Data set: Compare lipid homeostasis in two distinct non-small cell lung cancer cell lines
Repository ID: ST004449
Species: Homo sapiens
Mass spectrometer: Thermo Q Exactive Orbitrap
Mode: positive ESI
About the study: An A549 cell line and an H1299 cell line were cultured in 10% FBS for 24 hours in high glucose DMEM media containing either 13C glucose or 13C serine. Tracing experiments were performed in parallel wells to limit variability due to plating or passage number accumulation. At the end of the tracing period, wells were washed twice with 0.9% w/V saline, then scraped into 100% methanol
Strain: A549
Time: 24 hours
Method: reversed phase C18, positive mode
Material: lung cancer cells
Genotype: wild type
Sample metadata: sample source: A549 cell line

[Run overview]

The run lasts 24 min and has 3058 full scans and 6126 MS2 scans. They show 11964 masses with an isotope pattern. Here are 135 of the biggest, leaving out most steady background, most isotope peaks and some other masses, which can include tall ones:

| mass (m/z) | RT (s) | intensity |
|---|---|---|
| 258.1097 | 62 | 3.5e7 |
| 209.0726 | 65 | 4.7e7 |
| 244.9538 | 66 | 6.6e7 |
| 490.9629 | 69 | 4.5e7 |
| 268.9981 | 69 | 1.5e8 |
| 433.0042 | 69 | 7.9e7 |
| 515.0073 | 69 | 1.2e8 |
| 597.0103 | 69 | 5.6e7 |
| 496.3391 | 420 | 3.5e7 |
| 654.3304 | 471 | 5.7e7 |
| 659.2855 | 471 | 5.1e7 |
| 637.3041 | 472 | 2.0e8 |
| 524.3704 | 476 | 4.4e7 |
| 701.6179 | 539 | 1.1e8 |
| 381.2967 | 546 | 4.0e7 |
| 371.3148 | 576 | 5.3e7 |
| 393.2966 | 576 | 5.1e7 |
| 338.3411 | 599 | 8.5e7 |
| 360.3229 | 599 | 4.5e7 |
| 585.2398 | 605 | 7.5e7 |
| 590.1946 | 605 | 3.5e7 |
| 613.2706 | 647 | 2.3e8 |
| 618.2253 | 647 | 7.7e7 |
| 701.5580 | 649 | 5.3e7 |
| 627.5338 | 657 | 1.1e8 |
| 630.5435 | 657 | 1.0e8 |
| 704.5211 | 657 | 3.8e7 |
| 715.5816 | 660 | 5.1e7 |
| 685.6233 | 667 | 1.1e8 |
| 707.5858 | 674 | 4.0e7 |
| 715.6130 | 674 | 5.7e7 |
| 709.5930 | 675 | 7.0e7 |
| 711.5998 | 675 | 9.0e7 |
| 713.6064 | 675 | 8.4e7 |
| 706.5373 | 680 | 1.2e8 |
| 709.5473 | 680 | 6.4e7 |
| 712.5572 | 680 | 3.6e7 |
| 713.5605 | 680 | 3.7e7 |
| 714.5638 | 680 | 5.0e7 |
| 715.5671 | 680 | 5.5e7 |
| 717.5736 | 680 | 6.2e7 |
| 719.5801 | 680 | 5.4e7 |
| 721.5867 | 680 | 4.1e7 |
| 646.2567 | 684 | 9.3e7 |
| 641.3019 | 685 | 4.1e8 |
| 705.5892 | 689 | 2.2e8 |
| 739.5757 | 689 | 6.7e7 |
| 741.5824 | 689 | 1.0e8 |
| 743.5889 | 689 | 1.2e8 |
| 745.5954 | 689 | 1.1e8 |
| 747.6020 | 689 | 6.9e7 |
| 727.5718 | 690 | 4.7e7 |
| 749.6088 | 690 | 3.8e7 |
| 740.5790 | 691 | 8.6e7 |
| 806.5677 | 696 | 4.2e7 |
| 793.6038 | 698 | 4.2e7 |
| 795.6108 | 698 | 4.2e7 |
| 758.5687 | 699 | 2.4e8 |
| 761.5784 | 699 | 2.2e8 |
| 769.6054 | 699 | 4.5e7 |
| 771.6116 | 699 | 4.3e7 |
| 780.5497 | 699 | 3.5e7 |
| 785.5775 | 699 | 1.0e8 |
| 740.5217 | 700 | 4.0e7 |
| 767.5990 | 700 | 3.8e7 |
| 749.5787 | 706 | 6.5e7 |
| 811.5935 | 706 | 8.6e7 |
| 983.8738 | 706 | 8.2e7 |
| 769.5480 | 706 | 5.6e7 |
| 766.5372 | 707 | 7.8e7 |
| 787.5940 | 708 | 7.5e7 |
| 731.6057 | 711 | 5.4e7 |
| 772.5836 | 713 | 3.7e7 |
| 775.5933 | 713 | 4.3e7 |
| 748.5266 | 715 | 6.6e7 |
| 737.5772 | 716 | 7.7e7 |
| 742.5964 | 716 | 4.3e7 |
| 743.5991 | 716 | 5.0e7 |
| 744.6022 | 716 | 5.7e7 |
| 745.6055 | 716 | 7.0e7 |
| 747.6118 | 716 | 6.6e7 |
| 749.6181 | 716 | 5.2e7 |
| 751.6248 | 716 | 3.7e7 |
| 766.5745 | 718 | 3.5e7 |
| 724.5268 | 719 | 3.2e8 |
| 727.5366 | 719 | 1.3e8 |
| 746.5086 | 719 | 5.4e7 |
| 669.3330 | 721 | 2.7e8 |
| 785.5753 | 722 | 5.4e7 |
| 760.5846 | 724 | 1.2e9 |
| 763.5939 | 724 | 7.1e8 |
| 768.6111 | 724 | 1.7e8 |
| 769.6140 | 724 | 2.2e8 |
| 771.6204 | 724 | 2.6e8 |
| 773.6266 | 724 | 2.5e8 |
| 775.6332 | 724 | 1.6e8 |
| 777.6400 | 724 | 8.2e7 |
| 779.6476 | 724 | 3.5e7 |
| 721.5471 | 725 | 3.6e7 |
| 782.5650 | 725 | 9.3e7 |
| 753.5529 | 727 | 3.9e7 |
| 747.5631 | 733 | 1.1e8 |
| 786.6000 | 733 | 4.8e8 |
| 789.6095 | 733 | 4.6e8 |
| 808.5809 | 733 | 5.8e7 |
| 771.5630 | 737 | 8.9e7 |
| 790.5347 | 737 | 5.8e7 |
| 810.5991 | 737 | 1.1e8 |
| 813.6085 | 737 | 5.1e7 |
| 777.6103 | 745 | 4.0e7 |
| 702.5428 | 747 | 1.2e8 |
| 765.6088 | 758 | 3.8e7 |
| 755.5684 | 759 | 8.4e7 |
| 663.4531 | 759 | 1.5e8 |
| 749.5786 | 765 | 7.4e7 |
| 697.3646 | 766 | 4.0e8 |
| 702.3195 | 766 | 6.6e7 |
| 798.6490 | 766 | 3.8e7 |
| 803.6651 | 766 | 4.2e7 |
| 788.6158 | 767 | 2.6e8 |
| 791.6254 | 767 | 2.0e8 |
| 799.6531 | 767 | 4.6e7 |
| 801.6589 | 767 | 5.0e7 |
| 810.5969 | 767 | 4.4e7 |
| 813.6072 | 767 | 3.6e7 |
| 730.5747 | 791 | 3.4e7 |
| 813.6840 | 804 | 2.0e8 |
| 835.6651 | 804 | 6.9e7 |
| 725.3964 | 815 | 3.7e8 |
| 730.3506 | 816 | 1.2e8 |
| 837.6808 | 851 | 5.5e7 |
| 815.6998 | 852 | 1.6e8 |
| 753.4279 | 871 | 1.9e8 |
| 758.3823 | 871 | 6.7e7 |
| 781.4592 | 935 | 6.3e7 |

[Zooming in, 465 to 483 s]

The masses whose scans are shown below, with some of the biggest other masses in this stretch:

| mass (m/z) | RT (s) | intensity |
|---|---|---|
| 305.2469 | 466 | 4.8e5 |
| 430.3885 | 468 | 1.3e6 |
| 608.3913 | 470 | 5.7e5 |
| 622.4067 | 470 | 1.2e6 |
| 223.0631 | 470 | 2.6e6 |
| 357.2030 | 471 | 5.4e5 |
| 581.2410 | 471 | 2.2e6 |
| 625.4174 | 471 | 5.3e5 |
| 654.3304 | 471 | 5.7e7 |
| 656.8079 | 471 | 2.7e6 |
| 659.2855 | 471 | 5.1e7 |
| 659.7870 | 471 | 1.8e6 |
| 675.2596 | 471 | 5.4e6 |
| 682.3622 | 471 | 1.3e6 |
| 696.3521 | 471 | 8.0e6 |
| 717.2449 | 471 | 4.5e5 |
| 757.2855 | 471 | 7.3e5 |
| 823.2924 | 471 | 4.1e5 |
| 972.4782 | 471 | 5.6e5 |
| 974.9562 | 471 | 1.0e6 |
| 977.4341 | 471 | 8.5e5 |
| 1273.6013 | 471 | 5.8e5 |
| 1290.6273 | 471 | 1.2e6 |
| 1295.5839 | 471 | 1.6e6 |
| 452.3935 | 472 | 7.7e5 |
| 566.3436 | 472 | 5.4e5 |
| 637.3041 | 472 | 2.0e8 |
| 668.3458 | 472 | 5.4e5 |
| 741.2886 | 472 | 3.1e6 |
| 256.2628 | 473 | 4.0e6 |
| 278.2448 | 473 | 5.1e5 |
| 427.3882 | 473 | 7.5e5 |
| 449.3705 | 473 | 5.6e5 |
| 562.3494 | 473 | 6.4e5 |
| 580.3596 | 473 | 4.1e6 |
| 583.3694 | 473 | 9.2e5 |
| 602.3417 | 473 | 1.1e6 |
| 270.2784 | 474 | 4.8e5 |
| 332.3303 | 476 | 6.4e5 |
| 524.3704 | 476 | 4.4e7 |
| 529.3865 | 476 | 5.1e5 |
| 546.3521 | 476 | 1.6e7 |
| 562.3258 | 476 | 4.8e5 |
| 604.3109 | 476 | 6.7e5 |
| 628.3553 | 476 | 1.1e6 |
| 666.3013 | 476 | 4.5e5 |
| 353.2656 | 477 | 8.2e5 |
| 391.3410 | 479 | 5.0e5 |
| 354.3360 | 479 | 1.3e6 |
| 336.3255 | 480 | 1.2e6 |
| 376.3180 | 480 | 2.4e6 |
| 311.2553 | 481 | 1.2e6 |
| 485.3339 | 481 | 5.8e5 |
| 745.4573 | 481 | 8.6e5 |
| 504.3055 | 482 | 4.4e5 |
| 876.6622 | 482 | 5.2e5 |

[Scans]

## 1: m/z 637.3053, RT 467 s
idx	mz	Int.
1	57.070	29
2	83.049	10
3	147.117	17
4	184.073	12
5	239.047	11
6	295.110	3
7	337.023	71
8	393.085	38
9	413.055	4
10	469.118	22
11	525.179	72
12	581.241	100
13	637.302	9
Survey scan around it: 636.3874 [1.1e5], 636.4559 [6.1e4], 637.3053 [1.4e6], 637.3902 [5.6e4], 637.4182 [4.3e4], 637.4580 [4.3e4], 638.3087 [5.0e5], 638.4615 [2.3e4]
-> [M+H]+ of C33H50O8P2; best candidate, uncertain: CC(C)(C)c1ccc(OP2(=O)OCC3(CO2)COP(=O)(Oc2ccc(C(C)(C)C)cc2C(C)(C)C)OC3)c(C(C)(C)C)c1. Confidence 0.65.
Chance of each structure for C33H50O8P2 [M+H]+: 0.65 CC(C)(C)c1ccc(OP2(=O)OCC3(CO2)COP(=O)(Oc2ccc(C(C)(C)C)cc2C(C)(C)C)OC3)c(C(C)(C)C)c1; 0.35 other
Peak assignments: 57.070 C4H9+; 83.049 C5H7O+; 147.117 C11H15+; 239.047 C11H12O4P+; 337.023 C11H15O8P2+; 393.085 C15H23O8P2+; 413.055 C17H19O8P2+; 469.118 C21H27O8P2+ loss of C12H24; 525.179 C25H35O8P2+ loss of C8H16; 581.241 C29H43O8P2+ loss of C4H8; 637.302 C33H51O8P2+ (precursor)

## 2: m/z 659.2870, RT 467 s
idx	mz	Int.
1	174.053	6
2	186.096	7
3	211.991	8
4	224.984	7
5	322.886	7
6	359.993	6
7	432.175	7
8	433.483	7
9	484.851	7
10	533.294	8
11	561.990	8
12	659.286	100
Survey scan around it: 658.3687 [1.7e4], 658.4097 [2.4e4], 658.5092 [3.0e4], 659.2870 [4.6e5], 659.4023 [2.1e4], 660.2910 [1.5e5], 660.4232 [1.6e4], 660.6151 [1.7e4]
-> Elutes with scan 1, and together they fit one molecule, C33H50O8P2, as [M+H]+ there and [M+Na]+ here. That would make the ion C33H50NaO8P2+.

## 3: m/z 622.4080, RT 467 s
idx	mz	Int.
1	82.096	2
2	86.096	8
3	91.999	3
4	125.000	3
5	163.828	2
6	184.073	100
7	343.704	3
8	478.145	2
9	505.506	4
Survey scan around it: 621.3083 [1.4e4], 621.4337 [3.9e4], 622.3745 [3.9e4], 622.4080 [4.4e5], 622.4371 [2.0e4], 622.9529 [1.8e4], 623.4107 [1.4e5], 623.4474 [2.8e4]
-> C31H61NO9P+; most likely C31H61NO9P as [M]+. No structure assigned. Confidence 0.93. Likely class: Glycerophospholipids.
Peak assignments: 86.096 C5H12N+; 184.073 C5H15NO4P+

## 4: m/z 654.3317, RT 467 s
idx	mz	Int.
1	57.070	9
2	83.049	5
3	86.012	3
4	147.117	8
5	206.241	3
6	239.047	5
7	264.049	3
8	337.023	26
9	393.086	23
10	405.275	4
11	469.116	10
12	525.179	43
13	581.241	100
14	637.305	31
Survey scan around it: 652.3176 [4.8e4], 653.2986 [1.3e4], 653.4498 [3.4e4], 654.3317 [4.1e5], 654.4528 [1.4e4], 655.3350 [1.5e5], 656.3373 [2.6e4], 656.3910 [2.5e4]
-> Appears at about the same time as scan 1, and together they fit one molecule, C33H50O8P2, as [M+H]+ there and [M+NH4]+ here. [M+NH4]+ of C33H50O8P2; best candidate, uncertain: CC(C)(C)c1ccc(OP2(=O)OCC3(CO2)COP(=O)(Oc2ccc(C(C)(C)C)cc2C(C)(C)C)OC3)c(C(C)(C)C)c1. Confidence 0.66.
Chance of each structure for C33H50O8P2 [M+NH4]+: 0.66 CC(C)(C)c1ccc(OP2(=O)OCC3(CO2)COP(=O)(Oc2ccc(C(C)(C)C)cc2C(C)(C)C)OC3)c(C(C)(C)C)c1; 0.34 other
Peak assignments: 57.070 C4H9+; 83.049 C5H7O+; 147.117 C11H15+; 239.047 C11H12O4P+; 337.023 C11H15O8P2+; 393.086 C15H23O8P2+; 405.275 C21H42O5P+; 469.116 C21H27O8P2+ loss of C12H27N; 525.179 C25H35O8P2+ loss of C8H19N; 581.241 C29H43O8P2+ loss of C4H11N; 637.305 C33H51O8P2+ loss of NH3

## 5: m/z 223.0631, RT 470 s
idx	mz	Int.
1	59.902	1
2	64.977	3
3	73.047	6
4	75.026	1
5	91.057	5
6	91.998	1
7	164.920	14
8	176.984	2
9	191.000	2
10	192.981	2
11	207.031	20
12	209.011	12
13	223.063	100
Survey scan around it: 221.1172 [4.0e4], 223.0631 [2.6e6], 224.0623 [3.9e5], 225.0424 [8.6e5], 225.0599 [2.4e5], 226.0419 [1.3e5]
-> Reads as siloxane background ion. Confidence 0.95.

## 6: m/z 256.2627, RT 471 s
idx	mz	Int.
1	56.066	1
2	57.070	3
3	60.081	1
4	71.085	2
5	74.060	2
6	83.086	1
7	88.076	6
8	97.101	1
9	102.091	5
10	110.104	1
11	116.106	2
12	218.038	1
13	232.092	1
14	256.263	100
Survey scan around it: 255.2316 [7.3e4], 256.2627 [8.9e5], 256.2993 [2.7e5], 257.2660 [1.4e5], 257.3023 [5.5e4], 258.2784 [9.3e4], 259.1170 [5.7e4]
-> [M+H]+ of C16H33NO; probably Palmitamide, CCCCCCCCCCCCCCCC(N)=O or a near isomer. Confidence 0.85. Likely class: Fatty Acyls.
Peak assignments: 57.070 C4H9+ loss of C12H25NO; 60.081 C3H10N+ loss of C13H24O; 71.085 C5H11+ loss of C11H23NO; 74.060 C3H8NO+ loss of C13H26; 83.086 C6H11+ loss of C10H23NO; 88.076 C4H10NO+ loss of C12H24; 97.101 C7H13+ loss of C9H21NO; 102.091 C5H12NO+ loss of C11H22; 116.106 C6H14NO+ loss of C10H20; 256.263 C16H34NO+ (precursor)

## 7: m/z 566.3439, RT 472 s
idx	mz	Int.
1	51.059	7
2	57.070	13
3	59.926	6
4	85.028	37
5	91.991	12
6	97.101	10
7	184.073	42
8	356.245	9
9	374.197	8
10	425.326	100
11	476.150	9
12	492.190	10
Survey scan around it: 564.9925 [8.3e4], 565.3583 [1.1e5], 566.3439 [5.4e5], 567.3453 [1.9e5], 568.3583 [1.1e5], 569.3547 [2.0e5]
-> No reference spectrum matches. No confident formula. Mass differences fit C2H8NO4P to 425.326. By mass alone: 97.101 C7H13+, 85.028 C4H5O2+, 57.070 C4H9+.

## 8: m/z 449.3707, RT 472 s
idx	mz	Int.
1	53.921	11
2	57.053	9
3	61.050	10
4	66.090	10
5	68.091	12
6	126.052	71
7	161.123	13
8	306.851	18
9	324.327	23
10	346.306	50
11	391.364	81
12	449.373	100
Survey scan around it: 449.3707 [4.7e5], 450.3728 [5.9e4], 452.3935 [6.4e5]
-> [M+Na]+ of C25H50N2O3; a weak lead is carboxymethyl-dimethyl-[3-(octadecanoylamino)propyl]azanium, CCCCCCCCCCCCCCCCCC(=O)NCCC[N+](C)(C)CC(=O)[O-] or something close to it. Confidence 0.56.
Peak assignments: 126.052 C4H9NNaO2+; 346.306 C21H41NNaO+ loss of C4H9NO2; 391.364 C23H48N2NaO+ loss of C2H2O2; 449.373 C25H50N2NaO3+ (precursor)

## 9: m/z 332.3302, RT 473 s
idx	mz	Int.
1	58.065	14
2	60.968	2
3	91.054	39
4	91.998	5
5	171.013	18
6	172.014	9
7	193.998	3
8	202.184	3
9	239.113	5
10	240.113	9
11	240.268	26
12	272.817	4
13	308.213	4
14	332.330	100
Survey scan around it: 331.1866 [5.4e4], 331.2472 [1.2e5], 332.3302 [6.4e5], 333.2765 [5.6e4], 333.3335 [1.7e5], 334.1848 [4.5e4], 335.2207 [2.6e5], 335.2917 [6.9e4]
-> [M]+ of C23H42N; a weak lead is Benzyl-dimethyl-tetradecylammonium, CCCCCCCCCCCCCC[N+](C)(C)Cc1ccccc1 or something close to it. Confidence 0.61.
Peak assignments: 58.065 C3H8N+; 91.054 C7H7+; 240.268 C16H34N+ loss of C7H8; 332.330 C23H42N+ (precursor)

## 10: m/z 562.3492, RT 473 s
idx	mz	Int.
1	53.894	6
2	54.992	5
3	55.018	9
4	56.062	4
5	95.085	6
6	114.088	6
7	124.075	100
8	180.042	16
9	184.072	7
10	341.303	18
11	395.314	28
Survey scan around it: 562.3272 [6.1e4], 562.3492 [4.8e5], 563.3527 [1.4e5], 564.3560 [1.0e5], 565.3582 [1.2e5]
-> Best ion formula, uncertain: C28H53NO8P+. Another ion of the same compound would help confirm this. Confidence 0.69.
Peak assignments: 55.018 C3H3O+; 95.085 C7H11+; 124.075 C7H10NO+; 180.042 C5H11NO4P+; 184.072 C5H15NO4P+; 341.303 C21H41O3+; 395.314 C24H43O4+ loss of C4H10NO4P

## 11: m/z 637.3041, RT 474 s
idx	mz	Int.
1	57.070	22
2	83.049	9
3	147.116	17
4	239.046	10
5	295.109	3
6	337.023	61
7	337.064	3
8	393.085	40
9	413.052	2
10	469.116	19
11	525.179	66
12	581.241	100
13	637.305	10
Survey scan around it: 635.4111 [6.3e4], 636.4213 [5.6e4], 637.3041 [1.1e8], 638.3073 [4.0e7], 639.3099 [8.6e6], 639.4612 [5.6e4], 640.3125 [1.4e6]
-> [M+H]+ of C33H50O8P2; best candidate, uncertain: CC(C)(C)c1ccc(OP2(=O)OCC3(CO2)COP(=O)(Oc2ccc(C(C)(C)C)cc2C(C)(C)C)OC3)c(C(C)(C)C)c1. Confidence 0.65.
Chance of each structure for C33H50O8P2 [M+H]+: 0.65 CC(C)(C)c1ccc(OP2(=O)OCC3(CO2)COP(=O)(Oc2ccc(C(C)(C)C)cc2C(C)(C)C)OC3)c(C(C)(C)C)c1; 0.35 other
Peak assignments: 57.070 C4H9+; 83.049 C5H7O+; 147.116 C11H15+; 239.046 C11H12O4P+; 337.023 C11H15O8P2+; 393.085 C15H23O8P2+; 469.116 C21H27O8P2+ loss of C12H24; 525.179 C25H35O8P2+ loss of C8H16; 581.241 C29H43O8P2+ loss of C4H8; 637.305 C33H51O8P2+ (precursor)

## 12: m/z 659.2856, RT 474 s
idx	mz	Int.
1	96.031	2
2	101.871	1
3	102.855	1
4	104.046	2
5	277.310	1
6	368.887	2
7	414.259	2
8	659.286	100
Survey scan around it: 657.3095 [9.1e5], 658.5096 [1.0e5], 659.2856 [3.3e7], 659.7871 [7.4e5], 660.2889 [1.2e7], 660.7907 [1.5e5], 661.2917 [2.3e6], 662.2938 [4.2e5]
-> Elutes with scan 1, and together they fit one molecule, C33H50O8P2, as [M+H]+ there and [M+Na]+ here. That would make the ion C33H50NaO8P2+.

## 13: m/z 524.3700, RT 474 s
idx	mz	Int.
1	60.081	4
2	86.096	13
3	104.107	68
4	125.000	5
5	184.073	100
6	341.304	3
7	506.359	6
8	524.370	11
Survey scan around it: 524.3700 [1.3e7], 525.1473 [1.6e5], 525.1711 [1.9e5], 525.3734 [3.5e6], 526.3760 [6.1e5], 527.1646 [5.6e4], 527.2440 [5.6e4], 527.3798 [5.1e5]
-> [M+H]+ of LPC 18:0, C26H54NO7P (rule-based lipid annotation).
Peak assignments: 86.096 C5H12N+; 104.107 C5H14NO+; 125.000 C2H6O4P+; 184.073 C5H15NO4P+; 506.359 C26H53NO6P+ loss of H2O; 524.370 C26H55NO7P+ (precursor)

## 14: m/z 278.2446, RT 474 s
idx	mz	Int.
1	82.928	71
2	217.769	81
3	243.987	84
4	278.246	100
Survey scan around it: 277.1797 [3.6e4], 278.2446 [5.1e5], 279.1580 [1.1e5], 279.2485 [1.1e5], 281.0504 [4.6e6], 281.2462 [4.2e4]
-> Elutes with scan 6, and the two masses fit one molecule, C16H33NO, as [M+H]+ there and [M+Na]+ here. The ion is then C16H33NNaO+.

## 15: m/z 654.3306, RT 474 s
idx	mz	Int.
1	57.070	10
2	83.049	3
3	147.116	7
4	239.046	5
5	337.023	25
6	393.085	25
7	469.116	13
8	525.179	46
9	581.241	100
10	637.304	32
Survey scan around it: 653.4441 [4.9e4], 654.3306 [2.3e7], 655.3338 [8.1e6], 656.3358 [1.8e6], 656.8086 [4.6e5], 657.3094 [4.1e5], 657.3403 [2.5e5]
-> Comes out with scan 1, and the two masses fit one molecule, C33H50O8P2, as [M+H]+ there and [M+NH4]+ here. [M+NH4]+ of C33H50O8P2; best candidate, uncertain: CC(C)(C)c1ccc(OP2(=O)OCC3(CO2)COP(=O)(Oc2ccc(C(C)(C)C)cc2C(C)(C)C)OC3)c(C(C)(C)C)c1. Confidence 0.66.
Chance of each structure for C33H50O8P2 [M+NH4]+: 0.66 CC(C)(C)c1ccc(OP2(=O)OCC3(CO2)COP(=O)(Oc2ccc(C(C)(C)C)cc2C(C)(C)C)OC3)c(C(C)(C)C)c1; 0.34 other
Peak assignments: 57.070 C4H9+; 147.116 C11H15+; 239.046 C11H12O4P+; 337.023 C11H15O8P2+; 393.085 C15H23O8P2+; 469.116 C21H27O8P2+ loss of C12H27N; 525.179 C25H35O8P2+ loss of C8H19N; 581.241 C29H43O8P2+ loss of C4H11N; 637.304 C33H51O8P2+ loss of NH3

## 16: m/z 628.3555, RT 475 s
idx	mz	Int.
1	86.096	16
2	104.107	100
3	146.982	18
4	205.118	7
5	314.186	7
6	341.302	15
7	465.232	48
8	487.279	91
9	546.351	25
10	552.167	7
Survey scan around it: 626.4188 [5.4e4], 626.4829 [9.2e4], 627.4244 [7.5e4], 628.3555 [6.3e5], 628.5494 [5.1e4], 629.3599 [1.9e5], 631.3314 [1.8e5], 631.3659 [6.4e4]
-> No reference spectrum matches. No confident formula. By mass alone: 104.107 C5H14NO+, 86.096 C5H12N+. Often a marker: 104.107 (choline), 86.096 (leucine or isoleucine immonium); isomers are possible.

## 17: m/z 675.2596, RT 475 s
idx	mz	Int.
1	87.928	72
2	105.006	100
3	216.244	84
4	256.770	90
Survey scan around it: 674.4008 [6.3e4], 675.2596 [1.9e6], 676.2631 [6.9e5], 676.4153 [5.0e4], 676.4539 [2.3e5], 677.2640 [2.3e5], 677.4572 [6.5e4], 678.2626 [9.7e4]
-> Appears at about the same time as scan 1, and the two masses fit one molecule, C33H50O8P2, as [M+H]+ there and [M+K]+ here. That would make the ion C33H50KO8P2+.

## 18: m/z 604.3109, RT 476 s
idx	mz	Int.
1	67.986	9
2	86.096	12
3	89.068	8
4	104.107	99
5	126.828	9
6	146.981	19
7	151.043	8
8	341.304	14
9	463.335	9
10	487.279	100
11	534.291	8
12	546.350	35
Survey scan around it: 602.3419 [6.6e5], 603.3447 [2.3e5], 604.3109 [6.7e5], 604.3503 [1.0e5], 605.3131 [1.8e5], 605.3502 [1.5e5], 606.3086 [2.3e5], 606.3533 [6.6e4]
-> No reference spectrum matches. No confident formula. By mass alone: 104.107 C5H14NO+, 86.096 C5H12N+. Often a marker: 104.107 (choline); isomers are possible.

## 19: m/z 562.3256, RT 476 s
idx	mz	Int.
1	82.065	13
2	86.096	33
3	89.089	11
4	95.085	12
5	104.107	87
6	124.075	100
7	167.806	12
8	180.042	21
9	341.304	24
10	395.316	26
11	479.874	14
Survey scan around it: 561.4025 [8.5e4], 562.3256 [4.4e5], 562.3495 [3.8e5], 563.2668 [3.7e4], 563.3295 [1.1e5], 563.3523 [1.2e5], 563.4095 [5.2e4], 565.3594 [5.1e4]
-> Appears at about the same time as scan 13, and the two masses fit one molecule, C26H54NO7P, as [M+H]+ there and [M+K]+ here. Likely the lipid LPC 18:0 (C26H54NO7P, [M+K]+). Another ion of the same compound would help confirm this. Confidence 0.71.
Peak assignments: 82.065 C5H8N+; 86.096 C5H12N+; 95.085 C7H11+; 104.107 C5H14NO+; 124.075 C7H10NO+; 341.304 C21H41O3+; 395.316 C24H43O4+

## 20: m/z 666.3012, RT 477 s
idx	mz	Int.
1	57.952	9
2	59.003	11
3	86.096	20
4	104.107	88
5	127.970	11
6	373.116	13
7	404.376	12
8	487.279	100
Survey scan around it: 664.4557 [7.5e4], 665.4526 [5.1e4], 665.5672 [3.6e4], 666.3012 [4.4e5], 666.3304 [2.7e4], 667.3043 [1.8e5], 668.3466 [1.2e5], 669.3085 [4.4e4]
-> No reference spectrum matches. No confident formula. By mass alone: 104.107 C5H14NO+, 86.096 C5H12N+. Often a marker: 104.107 (choline), 86.096 (leucine or isoleucine immonium); isomers are possible.

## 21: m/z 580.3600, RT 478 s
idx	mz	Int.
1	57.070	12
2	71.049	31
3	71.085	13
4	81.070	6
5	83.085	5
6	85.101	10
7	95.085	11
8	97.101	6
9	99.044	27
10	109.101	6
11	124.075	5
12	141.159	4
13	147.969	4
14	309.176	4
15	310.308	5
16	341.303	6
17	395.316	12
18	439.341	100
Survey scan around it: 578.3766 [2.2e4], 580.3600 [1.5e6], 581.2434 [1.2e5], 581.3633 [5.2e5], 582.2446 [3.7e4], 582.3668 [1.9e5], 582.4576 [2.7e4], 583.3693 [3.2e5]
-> Ion formula C28H55NO9P+; adduct and structure open. Confidence 1.00.
Peak assignments: 57.070 C4H9+; 71.049 C4H7O+; 71.085 C5H11+; 81.070 C6H9+; 83.085 C6H11+; 85.101 C6H13+; 95.085 C7H11+; 97.101 C7H13+; 99.044 C5H7O2+; 109.101 C8H13+; 124.075 C7H10NO+; 341.303 C21H41O3+; 395.316 C24H43O4+ loss of C4H12NO5P; 439.341 C26H47O5+ loss of C2H8NO4P

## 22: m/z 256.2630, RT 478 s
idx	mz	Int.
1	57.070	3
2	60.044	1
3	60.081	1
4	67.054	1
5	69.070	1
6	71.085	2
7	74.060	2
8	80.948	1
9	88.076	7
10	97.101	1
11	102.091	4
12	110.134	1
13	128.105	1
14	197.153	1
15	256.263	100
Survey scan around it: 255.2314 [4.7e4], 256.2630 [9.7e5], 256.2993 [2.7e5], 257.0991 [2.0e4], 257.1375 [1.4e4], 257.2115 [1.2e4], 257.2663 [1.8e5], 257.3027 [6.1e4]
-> [M+H]+ of C16H33NO; probably Palmitamide, CCCCCCCCCCCCCCCC(N)=O or a near isomer. Confidence 0.83. Likely class: Fatty Acyls.
Peak assignments: 57.070 C4H9+ loss of C12H25NO; 60.044 C2H6NO+ loss of C14H28; 60.081 C3H10N+ loss of C13H24O; 67.054 C5H7+; 69.070 C5H9+ loss of C11H25NO; 71.085 C5H11+ loss of C11H23NO; 74.060 C3H8NO+ loss of C13H26; 88.076 C4H10NO+ loss of C12H24; 97.101 C7H13+ loss of C9H21NO; 102.091 C5H12NO+ loss of C11H22; 256.263 C16H34NO+ (precursor)

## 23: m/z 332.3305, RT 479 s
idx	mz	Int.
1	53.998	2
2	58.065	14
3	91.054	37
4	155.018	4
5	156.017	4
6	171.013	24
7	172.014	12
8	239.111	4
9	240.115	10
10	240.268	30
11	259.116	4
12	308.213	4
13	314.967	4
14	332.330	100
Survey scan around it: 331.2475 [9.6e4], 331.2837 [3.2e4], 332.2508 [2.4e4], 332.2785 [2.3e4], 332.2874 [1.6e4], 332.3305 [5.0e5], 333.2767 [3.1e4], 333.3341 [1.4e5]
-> [M]+ of C23H42N; a weak lead is Benzyl-dimethyl-tetradecylammonium, CCCCCCCCCCCCCC[N+](C)(C)Cc1ccccc1 or something close to it. Confidence 0.62.
Peak assignments: 58.065 C3H8N+; 91.054 C7H7+; 240.268 C16H34N+ loss of C7H8; 332.330 C23H42N+ (precursor)

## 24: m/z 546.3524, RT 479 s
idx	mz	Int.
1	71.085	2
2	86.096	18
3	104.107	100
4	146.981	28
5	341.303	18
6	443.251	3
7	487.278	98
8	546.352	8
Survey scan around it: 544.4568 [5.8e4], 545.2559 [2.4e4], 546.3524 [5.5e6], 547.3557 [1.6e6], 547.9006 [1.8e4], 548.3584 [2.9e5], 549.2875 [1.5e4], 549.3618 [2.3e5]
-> Comes out with scan 13, and the two masses fit one molecule, C26H54NO7P, as [M+H]+ there and [M+Na]+ here. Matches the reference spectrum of LPC 18:0: C26H54NO7P, ion [M+Na]+.
Peak assignments: 86.096 C5H12N+; 104.107 C5H14NO+; 146.981 C2H5NaO4P+; 341.303 C21H41O3+; 443.251 C21H41NaO6P+ loss of C5H13NO; 487.278 C23H45NaO7P+ loss of C3H9N; 546.352 C26H54NNaO7P+ (precursor)

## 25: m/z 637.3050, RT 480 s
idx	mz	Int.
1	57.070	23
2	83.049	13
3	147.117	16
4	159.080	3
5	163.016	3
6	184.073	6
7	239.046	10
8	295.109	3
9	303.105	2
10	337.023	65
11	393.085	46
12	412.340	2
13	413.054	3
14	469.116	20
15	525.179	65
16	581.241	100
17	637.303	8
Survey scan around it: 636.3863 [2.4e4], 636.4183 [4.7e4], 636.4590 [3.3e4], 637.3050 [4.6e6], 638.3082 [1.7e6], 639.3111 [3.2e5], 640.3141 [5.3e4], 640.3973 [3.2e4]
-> [M+H]+ of C33H50O8P2; best candidate, uncertain: CC(C)(C)c1ccc(OP2(=O)OCC3(CO2)COP(=O)(Oc2ccc(C(C)(C)C)cc2C(C)(C)C)OC3)c(C(C)(C)C)c1. Confidence 0.65. Likely class: Organic phosphoric acids and derivatives.
Chance of each structure for C33H50O8P2 [M+H]+: 0.65 CC(C)(C)c1ccc(OP2(=O)OCC3(CO2)COP(=O)(Oc2ccc(C(C)(C)C)cc2C(C)(C)C)OC3)c(C(C)(C)C)c1; 0.35 other
Peak assignments: 57.070 C4H9+; 83.049 C5H7O+; 147.117 C11H15+; 239.046 C11H12O4P+; 337.023 C11H15O8P2+; 393.085 C15H23O8P2+; 469.116 C21H27O8P2+ loss of C12H24; 525.179 C25H35O8P2+ loss of C8H16; 581.241 C29H43O8P2+ loss of C4H8; 637.303 C33H51O8P2+ (precursor)

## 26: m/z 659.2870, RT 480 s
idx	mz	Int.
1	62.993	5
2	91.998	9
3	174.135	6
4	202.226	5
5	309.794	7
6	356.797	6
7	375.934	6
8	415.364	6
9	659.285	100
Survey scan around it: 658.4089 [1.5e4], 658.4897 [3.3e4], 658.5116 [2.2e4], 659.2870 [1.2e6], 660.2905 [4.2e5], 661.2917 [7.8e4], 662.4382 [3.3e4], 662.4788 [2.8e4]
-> This mass peaks at the same time as that of scan 1, and together they fit one molecule, C33H50O8P2, as [M+H]+ there and [M+Na]+ here. So this ion is probably C33H50NaO8P2+.

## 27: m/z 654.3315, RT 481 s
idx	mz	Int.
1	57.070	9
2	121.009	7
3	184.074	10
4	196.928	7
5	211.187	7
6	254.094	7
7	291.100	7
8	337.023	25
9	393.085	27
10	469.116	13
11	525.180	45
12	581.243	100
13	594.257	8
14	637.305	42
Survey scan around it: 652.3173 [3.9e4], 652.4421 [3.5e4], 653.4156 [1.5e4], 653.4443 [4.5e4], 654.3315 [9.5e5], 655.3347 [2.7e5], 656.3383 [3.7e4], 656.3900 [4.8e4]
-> This mass peaks at the same time as that of scan 1, and together they fit one molecule, C33H50O8P2, as [M+H]+ there and [M+NH4]+ here. [M+NH4]+ of C33H50O8P2; best candidate, uncertain: CC(C)(C)c1ccc(OP2(=O)OCC3(CO2)COP(=O)(Oc2ccc(C(C)(C)C)cc2C(C)(C)C)OC3)c(C(C)(C)C)c1. Confidence 0.64.
Chance of each structure for C33H50O8P2 [M+NH4]+: 0.64 CC(C)(C)c1ccc(OP2(=O)OCC3(CO2)COP(=O)(Oc2ccc(C(C)(C)C)cc2C(C)(C)C)OC3)c(C(C)(C)C)c1; 0.36 other
Peak assignments: 57.070 C4H9+; 184.074 C5H15NO4P+; 254.094 C12H17NO3P+; 291.100 C19H15O3+; 337.023 C11H15O8P2+; 393.085 C15H23O8P2+; 469.116 C21H27O8P2+ loss of C12H27N; 525.180 C25H35O8P2+ loss of C8H19N; 581.243 C29H43O8P2+ loss of C4H11N; 637.305 C33H51O8P2+ loss of NH3

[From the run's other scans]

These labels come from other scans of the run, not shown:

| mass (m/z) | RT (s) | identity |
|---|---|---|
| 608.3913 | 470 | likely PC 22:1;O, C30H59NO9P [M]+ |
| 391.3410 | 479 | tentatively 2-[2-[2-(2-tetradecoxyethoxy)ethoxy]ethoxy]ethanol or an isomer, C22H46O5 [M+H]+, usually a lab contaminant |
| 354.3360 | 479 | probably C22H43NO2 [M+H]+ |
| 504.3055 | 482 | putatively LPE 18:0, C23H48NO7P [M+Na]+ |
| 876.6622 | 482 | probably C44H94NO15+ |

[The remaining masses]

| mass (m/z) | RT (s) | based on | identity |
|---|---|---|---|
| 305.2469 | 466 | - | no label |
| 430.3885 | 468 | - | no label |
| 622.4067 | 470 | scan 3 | probably C31H61NO9P [M]+ |
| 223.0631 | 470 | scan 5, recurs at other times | probably a siloxane background ion (perhaps background, or a peak's tail) |
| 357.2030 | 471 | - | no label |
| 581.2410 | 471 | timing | probably an in-source fragment of the molecule that gives 637.3041 (C33H50O8P2), usually a lab contaminant |
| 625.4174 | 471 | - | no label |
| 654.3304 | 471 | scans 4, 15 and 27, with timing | probably [M+NH4]+ of the molecule that gives 637.3041 (C33H50O8P2), usually a lab contaminant |
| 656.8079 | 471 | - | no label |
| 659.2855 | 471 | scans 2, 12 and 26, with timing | probably [M+Na]+ of the molecule that gives 637.3041 (C33H50O8P2), usually a lab contaminant |
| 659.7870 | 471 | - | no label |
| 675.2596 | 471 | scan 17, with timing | probably [M+K]+ of the molecule that gives 637.3041 (C33H50O8P2), usually a lab contaminant |
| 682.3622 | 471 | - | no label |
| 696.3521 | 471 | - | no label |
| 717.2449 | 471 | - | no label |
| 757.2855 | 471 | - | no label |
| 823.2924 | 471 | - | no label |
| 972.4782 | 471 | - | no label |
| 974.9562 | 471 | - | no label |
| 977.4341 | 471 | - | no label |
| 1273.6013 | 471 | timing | probably [2M+H]+ of the molecule that gives 637.3041 (C33H50O8P2), usually a lab contaminant |
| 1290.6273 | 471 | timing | probably [2M+NH4]+ of the molecule that gives 637.3041 (C33H50O8P2), usually a lab contaminant |
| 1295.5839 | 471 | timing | probably [2M+Na]+ of the molecule that gives 637.3041 (C33H50O8P2), usually a lab contaminant |
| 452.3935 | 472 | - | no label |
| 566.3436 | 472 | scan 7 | no label |
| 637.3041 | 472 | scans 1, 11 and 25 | tentatively CC(C)(C)c1ccc(OP2(=O)OCC3(CO2)COP(=O)(Oc2ccc(C(C)(C)C)cc2C(C)(C)C)OC3)c(C(C)(C)C)c1, C33H50O8P2 [M+H]+, usually a lab contaminant |
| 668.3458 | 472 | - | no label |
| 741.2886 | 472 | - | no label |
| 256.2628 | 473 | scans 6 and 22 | likely Palmitamide or an isomer, C16H33NO [M+H]+, usually a lab contaminant |
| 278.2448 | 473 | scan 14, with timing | probably [M+Na]+ of the molecule that gives 256.2628 (likely Palmitamide or an isomer), usually a lab contaminant |
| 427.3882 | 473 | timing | probably [M+H]+ of the molecule that gives 449.3705 (C25H50N2O3), usually a lab contaminant |
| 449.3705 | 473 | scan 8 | tentatively carboxymethyl-dimethyl-[3-(octadecanoylamino)propyl]azanium or an isomer, C25H50N2O3 [M+Na]+, usually a lab contaminant |
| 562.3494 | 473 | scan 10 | tentatively C28H53NO8P+ |
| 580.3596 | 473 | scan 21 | C28H55NO9P+ |
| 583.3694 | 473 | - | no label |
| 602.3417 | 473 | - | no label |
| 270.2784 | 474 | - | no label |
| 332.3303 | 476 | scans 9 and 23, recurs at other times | tentatively Benzyl-dimethyl-tetradecylammonium or an isomer, C23H42N [M]+, usually a lab contaminant (perhaps background, or a peak's tail) |
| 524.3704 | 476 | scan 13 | LPC 18:0, C26H54NO7P [M+H]+ |
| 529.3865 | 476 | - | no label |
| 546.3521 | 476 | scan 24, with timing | probably [M+Na]+ of the molecule that gives 524.3704 (LPC 18:0) |
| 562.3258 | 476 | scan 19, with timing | probably [M+K]+ of the molecule that gives 524.3704 (LPC 18:0) |
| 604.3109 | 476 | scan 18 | no label |
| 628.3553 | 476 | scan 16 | no label |
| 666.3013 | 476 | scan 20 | no label |
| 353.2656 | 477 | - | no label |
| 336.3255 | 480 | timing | probably [M+H-H2O]+ of the molecule that gives 354.3360 (C22H43NO2) |
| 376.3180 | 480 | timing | probably [M+Na]+ of the molecule that gives 354.3360 (C22H43NO2) |
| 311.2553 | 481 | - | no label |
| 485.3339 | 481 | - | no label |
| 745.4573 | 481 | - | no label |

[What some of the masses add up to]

- At 472 s, 8 masses probably come from one molecule, tentatively CC(C)(C)c1ccc(OP2(=O)OCC3(CO2)COP(=O)(Oc2ccc(C(C)(C)C)cc2C(C)(C)C)OC3)c(C(C)(C)C)c1 (C33H50O8P2), usually a lab contaminant: 637.3041 [M+H]+, 659.2855 [M+Na]+, 654.3304 [M+NH4]+, 675.2596 [M+K]+, 1273.6013 [2M+H]+, 1295.5839 [2M+Na]+, 1290.6273 [2M+NH4]+ and 581.2410 fragment.
- At 473 s, 2 masses probably come from one molecule, likely Palmitamide or an isomer (C16H33NO), usually a lab contaminant: 256.2628 [M+H]+ and 278.2448 [M+Na]+.
- At 473 s, 2 masses probably come from one molecule, tentatively carboxymethyl-dimethyl-[3-(octadecanoylamino)propyl]azanium or an isomer (C25H50N2O3), usually a lab contaminant: 449.3705 [M+Na]+ and 427.3882 [M+H]+.
- At 476 s, 3 masses probably come from one molecule, LPC 18:0 (C26H54NO7P): 524.3704 [M+H]+, 546.3521 [M+Na]+ and 562.3258 [M+K]+.
- At 479 s, 3 masses probably come from one molecule, C22H43NO2: 354.3360 [M+H]+, 376.3180 [M+Na]+ and 336.3255 [M+H-H2O]+.